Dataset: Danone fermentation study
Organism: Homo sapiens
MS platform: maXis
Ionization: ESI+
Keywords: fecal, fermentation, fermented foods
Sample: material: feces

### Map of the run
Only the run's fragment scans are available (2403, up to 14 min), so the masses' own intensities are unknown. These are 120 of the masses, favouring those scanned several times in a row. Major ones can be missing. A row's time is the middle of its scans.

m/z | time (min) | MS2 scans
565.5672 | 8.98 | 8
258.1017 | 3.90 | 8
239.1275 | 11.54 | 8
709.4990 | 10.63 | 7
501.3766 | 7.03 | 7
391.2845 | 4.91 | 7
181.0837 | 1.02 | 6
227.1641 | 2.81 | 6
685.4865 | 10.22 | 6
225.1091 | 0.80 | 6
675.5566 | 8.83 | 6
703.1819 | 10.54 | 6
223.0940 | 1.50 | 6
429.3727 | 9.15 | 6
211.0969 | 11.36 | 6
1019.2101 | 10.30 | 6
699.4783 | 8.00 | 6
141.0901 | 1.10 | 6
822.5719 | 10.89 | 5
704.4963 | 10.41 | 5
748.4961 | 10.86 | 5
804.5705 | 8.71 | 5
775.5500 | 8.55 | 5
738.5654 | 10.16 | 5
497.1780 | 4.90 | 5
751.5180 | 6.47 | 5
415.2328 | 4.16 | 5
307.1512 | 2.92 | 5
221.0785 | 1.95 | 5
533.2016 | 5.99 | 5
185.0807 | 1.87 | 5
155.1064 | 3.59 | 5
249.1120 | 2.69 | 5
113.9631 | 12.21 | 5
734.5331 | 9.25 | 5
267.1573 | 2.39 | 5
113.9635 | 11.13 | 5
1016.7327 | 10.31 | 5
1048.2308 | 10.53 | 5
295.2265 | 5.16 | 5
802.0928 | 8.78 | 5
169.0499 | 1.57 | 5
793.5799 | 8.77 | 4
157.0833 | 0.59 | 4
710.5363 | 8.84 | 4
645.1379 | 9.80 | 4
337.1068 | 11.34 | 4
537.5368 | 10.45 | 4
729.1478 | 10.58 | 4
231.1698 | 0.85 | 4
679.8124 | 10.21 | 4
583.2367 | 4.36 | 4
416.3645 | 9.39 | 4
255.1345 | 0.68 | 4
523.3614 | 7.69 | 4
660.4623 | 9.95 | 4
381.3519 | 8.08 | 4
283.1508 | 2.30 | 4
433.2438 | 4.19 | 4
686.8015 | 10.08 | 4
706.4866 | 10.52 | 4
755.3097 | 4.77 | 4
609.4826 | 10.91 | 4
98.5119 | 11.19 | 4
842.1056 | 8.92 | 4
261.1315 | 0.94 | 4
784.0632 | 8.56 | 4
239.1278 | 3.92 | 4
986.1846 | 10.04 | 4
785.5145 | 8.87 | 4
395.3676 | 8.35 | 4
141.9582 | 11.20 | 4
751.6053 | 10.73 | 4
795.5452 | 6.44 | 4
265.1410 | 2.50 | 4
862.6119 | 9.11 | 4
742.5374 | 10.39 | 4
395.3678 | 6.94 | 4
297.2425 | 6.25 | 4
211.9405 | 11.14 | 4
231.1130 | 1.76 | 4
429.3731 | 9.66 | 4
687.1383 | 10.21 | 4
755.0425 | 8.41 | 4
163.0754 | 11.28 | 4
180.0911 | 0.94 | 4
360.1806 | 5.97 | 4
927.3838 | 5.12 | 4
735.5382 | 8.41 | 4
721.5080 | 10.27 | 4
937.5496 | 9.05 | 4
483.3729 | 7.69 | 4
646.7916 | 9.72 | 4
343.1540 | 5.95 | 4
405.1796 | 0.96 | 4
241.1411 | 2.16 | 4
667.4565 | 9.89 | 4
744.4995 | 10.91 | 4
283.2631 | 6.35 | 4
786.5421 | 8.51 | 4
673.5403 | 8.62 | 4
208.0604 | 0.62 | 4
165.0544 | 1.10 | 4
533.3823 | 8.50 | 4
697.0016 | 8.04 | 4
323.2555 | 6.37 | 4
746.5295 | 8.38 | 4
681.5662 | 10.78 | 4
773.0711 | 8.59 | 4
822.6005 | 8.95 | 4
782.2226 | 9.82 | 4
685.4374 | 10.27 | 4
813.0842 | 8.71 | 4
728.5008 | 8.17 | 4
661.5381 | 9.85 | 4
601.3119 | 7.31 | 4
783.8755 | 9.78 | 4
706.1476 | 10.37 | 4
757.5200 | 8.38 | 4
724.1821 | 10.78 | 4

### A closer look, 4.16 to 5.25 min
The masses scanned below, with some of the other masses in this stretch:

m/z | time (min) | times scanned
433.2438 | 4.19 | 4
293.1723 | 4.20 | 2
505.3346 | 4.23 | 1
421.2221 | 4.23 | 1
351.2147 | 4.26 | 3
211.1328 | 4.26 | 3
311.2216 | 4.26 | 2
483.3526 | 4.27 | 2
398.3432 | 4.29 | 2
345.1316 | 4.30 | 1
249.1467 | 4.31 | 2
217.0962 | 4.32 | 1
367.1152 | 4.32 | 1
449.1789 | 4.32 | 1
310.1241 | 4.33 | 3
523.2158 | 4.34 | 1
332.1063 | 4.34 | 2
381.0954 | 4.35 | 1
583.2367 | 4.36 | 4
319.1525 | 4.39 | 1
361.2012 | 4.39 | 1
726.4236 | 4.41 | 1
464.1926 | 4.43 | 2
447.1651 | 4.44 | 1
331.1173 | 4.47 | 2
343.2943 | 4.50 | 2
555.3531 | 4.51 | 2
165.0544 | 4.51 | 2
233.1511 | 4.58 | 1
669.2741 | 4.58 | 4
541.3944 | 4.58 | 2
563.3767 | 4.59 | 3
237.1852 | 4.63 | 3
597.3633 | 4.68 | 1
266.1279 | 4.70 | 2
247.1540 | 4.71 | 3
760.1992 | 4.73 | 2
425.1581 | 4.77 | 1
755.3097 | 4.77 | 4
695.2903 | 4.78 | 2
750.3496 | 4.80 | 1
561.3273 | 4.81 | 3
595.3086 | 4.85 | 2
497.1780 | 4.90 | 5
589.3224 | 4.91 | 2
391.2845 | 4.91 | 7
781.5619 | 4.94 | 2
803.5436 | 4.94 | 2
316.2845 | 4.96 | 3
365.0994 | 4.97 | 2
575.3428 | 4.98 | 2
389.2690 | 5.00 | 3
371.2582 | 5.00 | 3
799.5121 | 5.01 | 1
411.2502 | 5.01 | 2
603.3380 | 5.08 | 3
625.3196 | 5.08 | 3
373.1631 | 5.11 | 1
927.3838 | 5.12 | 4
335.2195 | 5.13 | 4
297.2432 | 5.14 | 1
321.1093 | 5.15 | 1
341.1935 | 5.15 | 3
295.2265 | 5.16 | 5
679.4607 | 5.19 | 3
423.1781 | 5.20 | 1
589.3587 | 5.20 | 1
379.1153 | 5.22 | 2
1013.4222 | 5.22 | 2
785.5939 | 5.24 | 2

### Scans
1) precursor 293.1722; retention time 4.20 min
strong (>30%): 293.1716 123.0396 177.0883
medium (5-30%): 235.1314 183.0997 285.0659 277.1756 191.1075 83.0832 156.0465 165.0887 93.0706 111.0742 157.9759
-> Best ion formula, uncertain: C15H26NaO4+.

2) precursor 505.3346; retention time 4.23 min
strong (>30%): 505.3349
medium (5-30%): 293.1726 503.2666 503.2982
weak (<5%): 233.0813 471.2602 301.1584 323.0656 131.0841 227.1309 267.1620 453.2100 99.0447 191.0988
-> Best ion formula, uncertain: C24H50NaO9+. This ion alone may not settle the call.

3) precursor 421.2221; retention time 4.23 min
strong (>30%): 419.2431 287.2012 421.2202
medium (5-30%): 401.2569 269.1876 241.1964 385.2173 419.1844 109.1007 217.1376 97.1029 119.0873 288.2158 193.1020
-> Small ions: 109.1007 C8H13+.

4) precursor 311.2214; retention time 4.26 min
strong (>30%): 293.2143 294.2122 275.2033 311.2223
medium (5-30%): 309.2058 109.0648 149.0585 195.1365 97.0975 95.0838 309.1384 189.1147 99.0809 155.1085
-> Ion formula C18H31O4+; adduct and structure open.

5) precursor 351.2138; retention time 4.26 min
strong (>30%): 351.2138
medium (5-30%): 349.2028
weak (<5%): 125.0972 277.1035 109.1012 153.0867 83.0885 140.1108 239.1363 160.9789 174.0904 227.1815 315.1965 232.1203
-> Best ion formula, uncertain: C18H32NaO5+. This ion alone may not settle the call.

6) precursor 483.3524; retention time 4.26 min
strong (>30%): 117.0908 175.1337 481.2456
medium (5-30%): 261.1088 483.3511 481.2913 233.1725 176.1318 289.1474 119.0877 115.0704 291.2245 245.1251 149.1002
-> [M+H]+ of C24H50O9; best candidate, uncertain: PPG (8), CC(O)COC(C)COC(C)COC(C)COC(C)COC(C)COC(C)COC(C)CO. Much of the strong signal is not assigned to this ion.

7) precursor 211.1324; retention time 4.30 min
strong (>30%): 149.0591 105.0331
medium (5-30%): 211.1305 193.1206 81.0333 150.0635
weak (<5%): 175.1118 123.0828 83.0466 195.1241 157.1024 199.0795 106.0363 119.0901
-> C12H19O3+; most likely C12H18O3 as [M+H]+. No structure assigned. This scan alone may not settle the call.
Peak assignments:
- 81.0333: C5H5O+
- 105.0331: C7H5O+
- 149.0591: C9H9O2+
- 175.1118: C12H15O+ (2 H2O lost)
- 211.1305: C12H19O3+ precursor

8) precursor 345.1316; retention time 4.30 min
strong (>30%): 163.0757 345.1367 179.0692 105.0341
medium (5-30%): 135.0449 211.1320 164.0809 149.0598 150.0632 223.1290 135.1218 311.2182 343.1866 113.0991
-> Best ion formula, uncertain: C17H22NaO6+. This scan alone may not settle the call.
Peak assignments:
- 105.0341: C7H5O+
- 135.0449: C8H7O2+
- 149.0598: C9H9O2+
- 163.0757: C10H11O2+
- 179.0692: C10H11O3+
- 211.1320: C12H19O3+

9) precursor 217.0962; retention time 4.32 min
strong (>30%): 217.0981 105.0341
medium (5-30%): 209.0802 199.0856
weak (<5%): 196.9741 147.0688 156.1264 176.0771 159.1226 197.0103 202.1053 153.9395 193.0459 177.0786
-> Ion formula C12H13N2O2+; adduct and structure open. This scan alone may not settle the call.

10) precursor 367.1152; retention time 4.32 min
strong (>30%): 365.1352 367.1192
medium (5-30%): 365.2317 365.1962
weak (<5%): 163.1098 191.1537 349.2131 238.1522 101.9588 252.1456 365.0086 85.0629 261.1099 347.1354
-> Best ion formula, uncertain: C19H20NaO6+. This scan alone may not settle the call. Much of the strong signal is not assigned to this ion.

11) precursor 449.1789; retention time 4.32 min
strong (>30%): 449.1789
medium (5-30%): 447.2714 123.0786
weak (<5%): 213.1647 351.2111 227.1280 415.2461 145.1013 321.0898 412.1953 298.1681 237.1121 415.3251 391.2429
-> Best ion formula, uncertain: C21H30NaO9+. This scan alone may not settle the call.

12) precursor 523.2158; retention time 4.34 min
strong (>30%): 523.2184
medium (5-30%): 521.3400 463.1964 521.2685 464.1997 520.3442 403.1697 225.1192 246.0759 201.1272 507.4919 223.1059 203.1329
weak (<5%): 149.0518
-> Not annotated.

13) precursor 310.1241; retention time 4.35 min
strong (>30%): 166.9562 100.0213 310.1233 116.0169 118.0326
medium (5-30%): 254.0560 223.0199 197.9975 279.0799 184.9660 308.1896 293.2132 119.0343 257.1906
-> C12H25NO4PS+; most likely C12H24NO4PS as [M+H]+. No structure assigned.
Peak assignments:
- 100.0213: C4H6NS+
- 116.0169: C4H6NOS+
- 118.0326: C4H8NOS+
- 166.9562: C3H4O4PS+
- 197.9975: C4H9NO4PS+
- 310.1233: C12H25NO4PS+ precursor

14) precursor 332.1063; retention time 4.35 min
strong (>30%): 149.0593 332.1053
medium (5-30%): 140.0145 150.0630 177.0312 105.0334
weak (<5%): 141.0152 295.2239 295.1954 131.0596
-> Appears at about the same time as scan 13, and the two masses fit one molecule, C12H24NO4PS, as [M+H]+ there and [M+Na]+ here. Without that clue: Best ion formula, uncertain: C18H19ClNO3+. This scan alone may not settle the call.
Peak assignments:
- 105.0334: C7H5O+
- 149.0593: C9H9O2+
- 177.0312: C7H10ClO3+
- 332.1053: C18H19ClNO3+ precursor

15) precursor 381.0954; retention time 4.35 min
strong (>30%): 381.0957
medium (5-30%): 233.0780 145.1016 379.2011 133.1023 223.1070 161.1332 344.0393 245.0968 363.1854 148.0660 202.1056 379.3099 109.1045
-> Best ion formula, uncertain: C19H18NaO7+. This scan alone may not settle the call.

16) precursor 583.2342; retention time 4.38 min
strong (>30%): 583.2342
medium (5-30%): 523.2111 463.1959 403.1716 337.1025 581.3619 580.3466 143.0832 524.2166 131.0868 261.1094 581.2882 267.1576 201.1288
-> Ion formula C26H40NaO13+; adduct and structure open. This scan alone may not settle the call.

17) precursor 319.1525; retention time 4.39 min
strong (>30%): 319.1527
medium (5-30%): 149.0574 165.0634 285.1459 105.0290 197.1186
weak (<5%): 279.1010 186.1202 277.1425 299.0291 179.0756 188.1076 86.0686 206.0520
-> Best ion formula, uncertain: C18H23O5+. This scan alone may not settle the call.

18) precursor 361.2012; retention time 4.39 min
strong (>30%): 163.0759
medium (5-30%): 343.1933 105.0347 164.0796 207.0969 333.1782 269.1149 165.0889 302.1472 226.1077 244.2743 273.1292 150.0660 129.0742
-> Ion formula C21H29O5+; adduct and structure open.
Peak assignments:
- 163.0759: C10H11O2+

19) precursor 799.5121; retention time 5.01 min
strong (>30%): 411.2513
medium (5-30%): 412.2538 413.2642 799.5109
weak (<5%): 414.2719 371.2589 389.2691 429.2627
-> Ion formula C48H72NaO8+; adduct and structure open.

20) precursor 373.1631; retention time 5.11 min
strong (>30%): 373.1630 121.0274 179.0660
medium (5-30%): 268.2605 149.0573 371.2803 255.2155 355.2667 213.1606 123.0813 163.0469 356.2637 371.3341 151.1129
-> Best ion formula, uncertain: C19H26NaO6+. This scan alone may not settle the call.

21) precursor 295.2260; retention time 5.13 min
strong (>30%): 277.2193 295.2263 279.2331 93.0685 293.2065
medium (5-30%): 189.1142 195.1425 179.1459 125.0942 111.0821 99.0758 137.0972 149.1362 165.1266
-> Ion formula C18H31O3+; adduct and structure open.

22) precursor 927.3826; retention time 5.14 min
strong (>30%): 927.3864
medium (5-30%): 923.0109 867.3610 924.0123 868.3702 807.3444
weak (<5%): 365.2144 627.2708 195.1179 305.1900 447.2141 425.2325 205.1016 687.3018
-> Losses from the precursor: C2H4O2 to 867.3610.

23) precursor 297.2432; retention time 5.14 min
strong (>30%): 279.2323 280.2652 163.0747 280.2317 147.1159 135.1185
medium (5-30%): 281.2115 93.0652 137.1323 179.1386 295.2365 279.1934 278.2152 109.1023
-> Best ion formula, uncertain: C18H33O3+. Much of the strong signal is not assigned to this ion.

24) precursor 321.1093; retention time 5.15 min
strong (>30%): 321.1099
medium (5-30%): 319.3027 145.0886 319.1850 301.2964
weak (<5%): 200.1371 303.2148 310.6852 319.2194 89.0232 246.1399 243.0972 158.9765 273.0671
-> Best ion formula, uncertain: C18H18NaO4+. This scan alone may not settle the call.

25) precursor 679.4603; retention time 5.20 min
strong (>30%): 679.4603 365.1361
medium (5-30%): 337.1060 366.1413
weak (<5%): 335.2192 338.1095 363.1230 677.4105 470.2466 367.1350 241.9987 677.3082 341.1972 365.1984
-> Best ion formula, uncertain: C33H68NaO12+. This ion alone may not settle the call.

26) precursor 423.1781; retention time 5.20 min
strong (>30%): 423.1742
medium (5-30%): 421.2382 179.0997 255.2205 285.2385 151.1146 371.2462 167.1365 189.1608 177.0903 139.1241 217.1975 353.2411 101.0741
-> No confident match or formula.

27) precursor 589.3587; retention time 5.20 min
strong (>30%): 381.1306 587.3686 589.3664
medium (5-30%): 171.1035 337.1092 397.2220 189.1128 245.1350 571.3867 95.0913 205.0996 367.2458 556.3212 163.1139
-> Unknown.

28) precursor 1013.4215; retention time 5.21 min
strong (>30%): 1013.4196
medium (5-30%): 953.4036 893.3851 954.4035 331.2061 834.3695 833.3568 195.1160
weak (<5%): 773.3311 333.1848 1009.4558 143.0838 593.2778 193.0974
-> Best ion formula, uncertain: C46H70NaO23+. This scan alone may not settle the call.
Peak assignments:
- 195.1160: C15H15+
- 331.2061: C24H27O+
- 333.1848: C23H25O2+
- 773.3311: C29H57O23+
- 833.3568: C40H58NaO17+
- 953.4036: C46H65O21+
- 954.4035: C44H67NaO21+•
- 1013.4196: C46H70NaO23+ precursor

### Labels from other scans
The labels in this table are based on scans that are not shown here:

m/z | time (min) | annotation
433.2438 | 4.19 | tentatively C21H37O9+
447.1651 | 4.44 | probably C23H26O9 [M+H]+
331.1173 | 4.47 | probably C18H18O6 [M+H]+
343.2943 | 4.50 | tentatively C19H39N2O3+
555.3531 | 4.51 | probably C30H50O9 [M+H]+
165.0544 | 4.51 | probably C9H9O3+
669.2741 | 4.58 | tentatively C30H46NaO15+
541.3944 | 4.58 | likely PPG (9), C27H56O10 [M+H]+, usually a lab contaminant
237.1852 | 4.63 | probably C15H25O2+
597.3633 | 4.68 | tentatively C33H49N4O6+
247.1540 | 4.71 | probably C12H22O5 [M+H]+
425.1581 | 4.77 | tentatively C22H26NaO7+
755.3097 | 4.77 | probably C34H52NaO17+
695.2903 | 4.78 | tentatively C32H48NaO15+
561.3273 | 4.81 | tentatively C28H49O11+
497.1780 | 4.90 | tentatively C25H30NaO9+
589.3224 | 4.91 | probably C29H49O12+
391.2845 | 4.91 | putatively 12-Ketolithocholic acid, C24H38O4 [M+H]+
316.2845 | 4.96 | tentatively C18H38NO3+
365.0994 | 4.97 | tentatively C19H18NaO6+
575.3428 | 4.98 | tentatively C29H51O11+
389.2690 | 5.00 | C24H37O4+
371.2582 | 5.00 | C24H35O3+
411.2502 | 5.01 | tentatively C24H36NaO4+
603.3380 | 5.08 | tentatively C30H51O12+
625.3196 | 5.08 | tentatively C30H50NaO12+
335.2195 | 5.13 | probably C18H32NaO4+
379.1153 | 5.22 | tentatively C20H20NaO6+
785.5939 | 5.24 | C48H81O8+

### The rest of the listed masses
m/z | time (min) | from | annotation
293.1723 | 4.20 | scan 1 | tentatively C15H26NaO4+
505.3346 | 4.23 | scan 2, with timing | probably [M+Na]+ of the molecule that gives 483.3526 (tentatively PPG (8)), usually a lab contaminant
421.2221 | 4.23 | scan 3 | no label
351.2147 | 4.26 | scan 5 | tentatively C18H32NaO5+
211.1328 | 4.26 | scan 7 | probably C12H18O3 [M+H]+
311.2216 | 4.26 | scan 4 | probably C18H31O4+
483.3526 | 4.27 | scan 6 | tentatively PPG (8), C24H50O9 [M+H]+ (the spectrum may be mixed), usually a lab contaminant
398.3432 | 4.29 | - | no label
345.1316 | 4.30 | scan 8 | tentatively C17H22NaO6+
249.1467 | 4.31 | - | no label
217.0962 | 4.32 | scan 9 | probably C12H13N2O2+
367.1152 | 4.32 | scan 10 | tentatively C19H20NaO6+ (the spectrum may be mixed)
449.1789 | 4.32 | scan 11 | tentatively C21H30NaO9+
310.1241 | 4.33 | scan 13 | probably C12H24NO4PS [M+H]+
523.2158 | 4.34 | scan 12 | no label
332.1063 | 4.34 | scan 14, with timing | tentatively C18H19ClNO3+, though it may just be [M+Na]+ of the molecule that gives 310.1241 (C12H24NO4PS)
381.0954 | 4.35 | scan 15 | tentatively C19H18NaO7+
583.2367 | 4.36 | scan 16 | probably C26H40NaO13+
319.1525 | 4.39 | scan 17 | tentatively C18H23O5+
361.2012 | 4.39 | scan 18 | C21H29O5+
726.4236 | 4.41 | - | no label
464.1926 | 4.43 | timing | probably [M+NH4]+ of the molecule that gives 447.1651 (C23H26O9)
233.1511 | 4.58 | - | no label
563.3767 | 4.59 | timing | probably [M+Na]+ of the molecule that gives 541.3944 (likely PPG (9)), usually a lab contaminant
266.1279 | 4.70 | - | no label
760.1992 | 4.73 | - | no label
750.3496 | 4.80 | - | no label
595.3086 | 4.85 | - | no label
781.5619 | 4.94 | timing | probably [2M+H]+ of the molecule that gives 391.2845 (putatively 12-Ketolithocholic acid)
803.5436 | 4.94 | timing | probably [2M+Na]+ of the molecule that gives 391.2845 (putatively 12-Ketolithocholic acid)
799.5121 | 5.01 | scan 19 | C48H72NaO8+
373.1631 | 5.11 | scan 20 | tentatively C19H26NaO6+
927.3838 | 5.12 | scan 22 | no label
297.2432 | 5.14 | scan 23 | tentatively C18H33O3+ (the spectrum may be mixed)
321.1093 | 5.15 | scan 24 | tentatively C18H18NaO4+
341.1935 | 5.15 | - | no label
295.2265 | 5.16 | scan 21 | probably C18H31O3+
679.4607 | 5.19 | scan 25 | tentatively C33H68NaO12+
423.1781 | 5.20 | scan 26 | no label
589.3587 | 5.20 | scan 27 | no label
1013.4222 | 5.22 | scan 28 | tentatively C46H70NaO23+

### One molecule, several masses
- At 4.27 min, 2 masses probably come from one molecule, tentatively PPG (8) (C24H50O9), usually a lab contaminant: 483.3526 [M+H]+ and 505.3346 [M+Na]+.
- At 4.44 min, 2 masses probably come from one molecule, C23H26O9: 447.1651 [M+H]+ and 464.1926 [M+NH4]+.
- At 4.58 min, 2 masses probably come from one molecule, likely PPG (9) (C27H56O10), usually a lab contaminant: 541.3944 [M+H]+ and 563.3767 [M+Na]+.
- At 4.91 min, 3 masses probably come from one molecule, putatively 12-Ketolithocholic acid (C24H38O4): 391.2845 [M+H]+, 781.5619 [2M+H]+ and 803.5436 [2M+Na]+.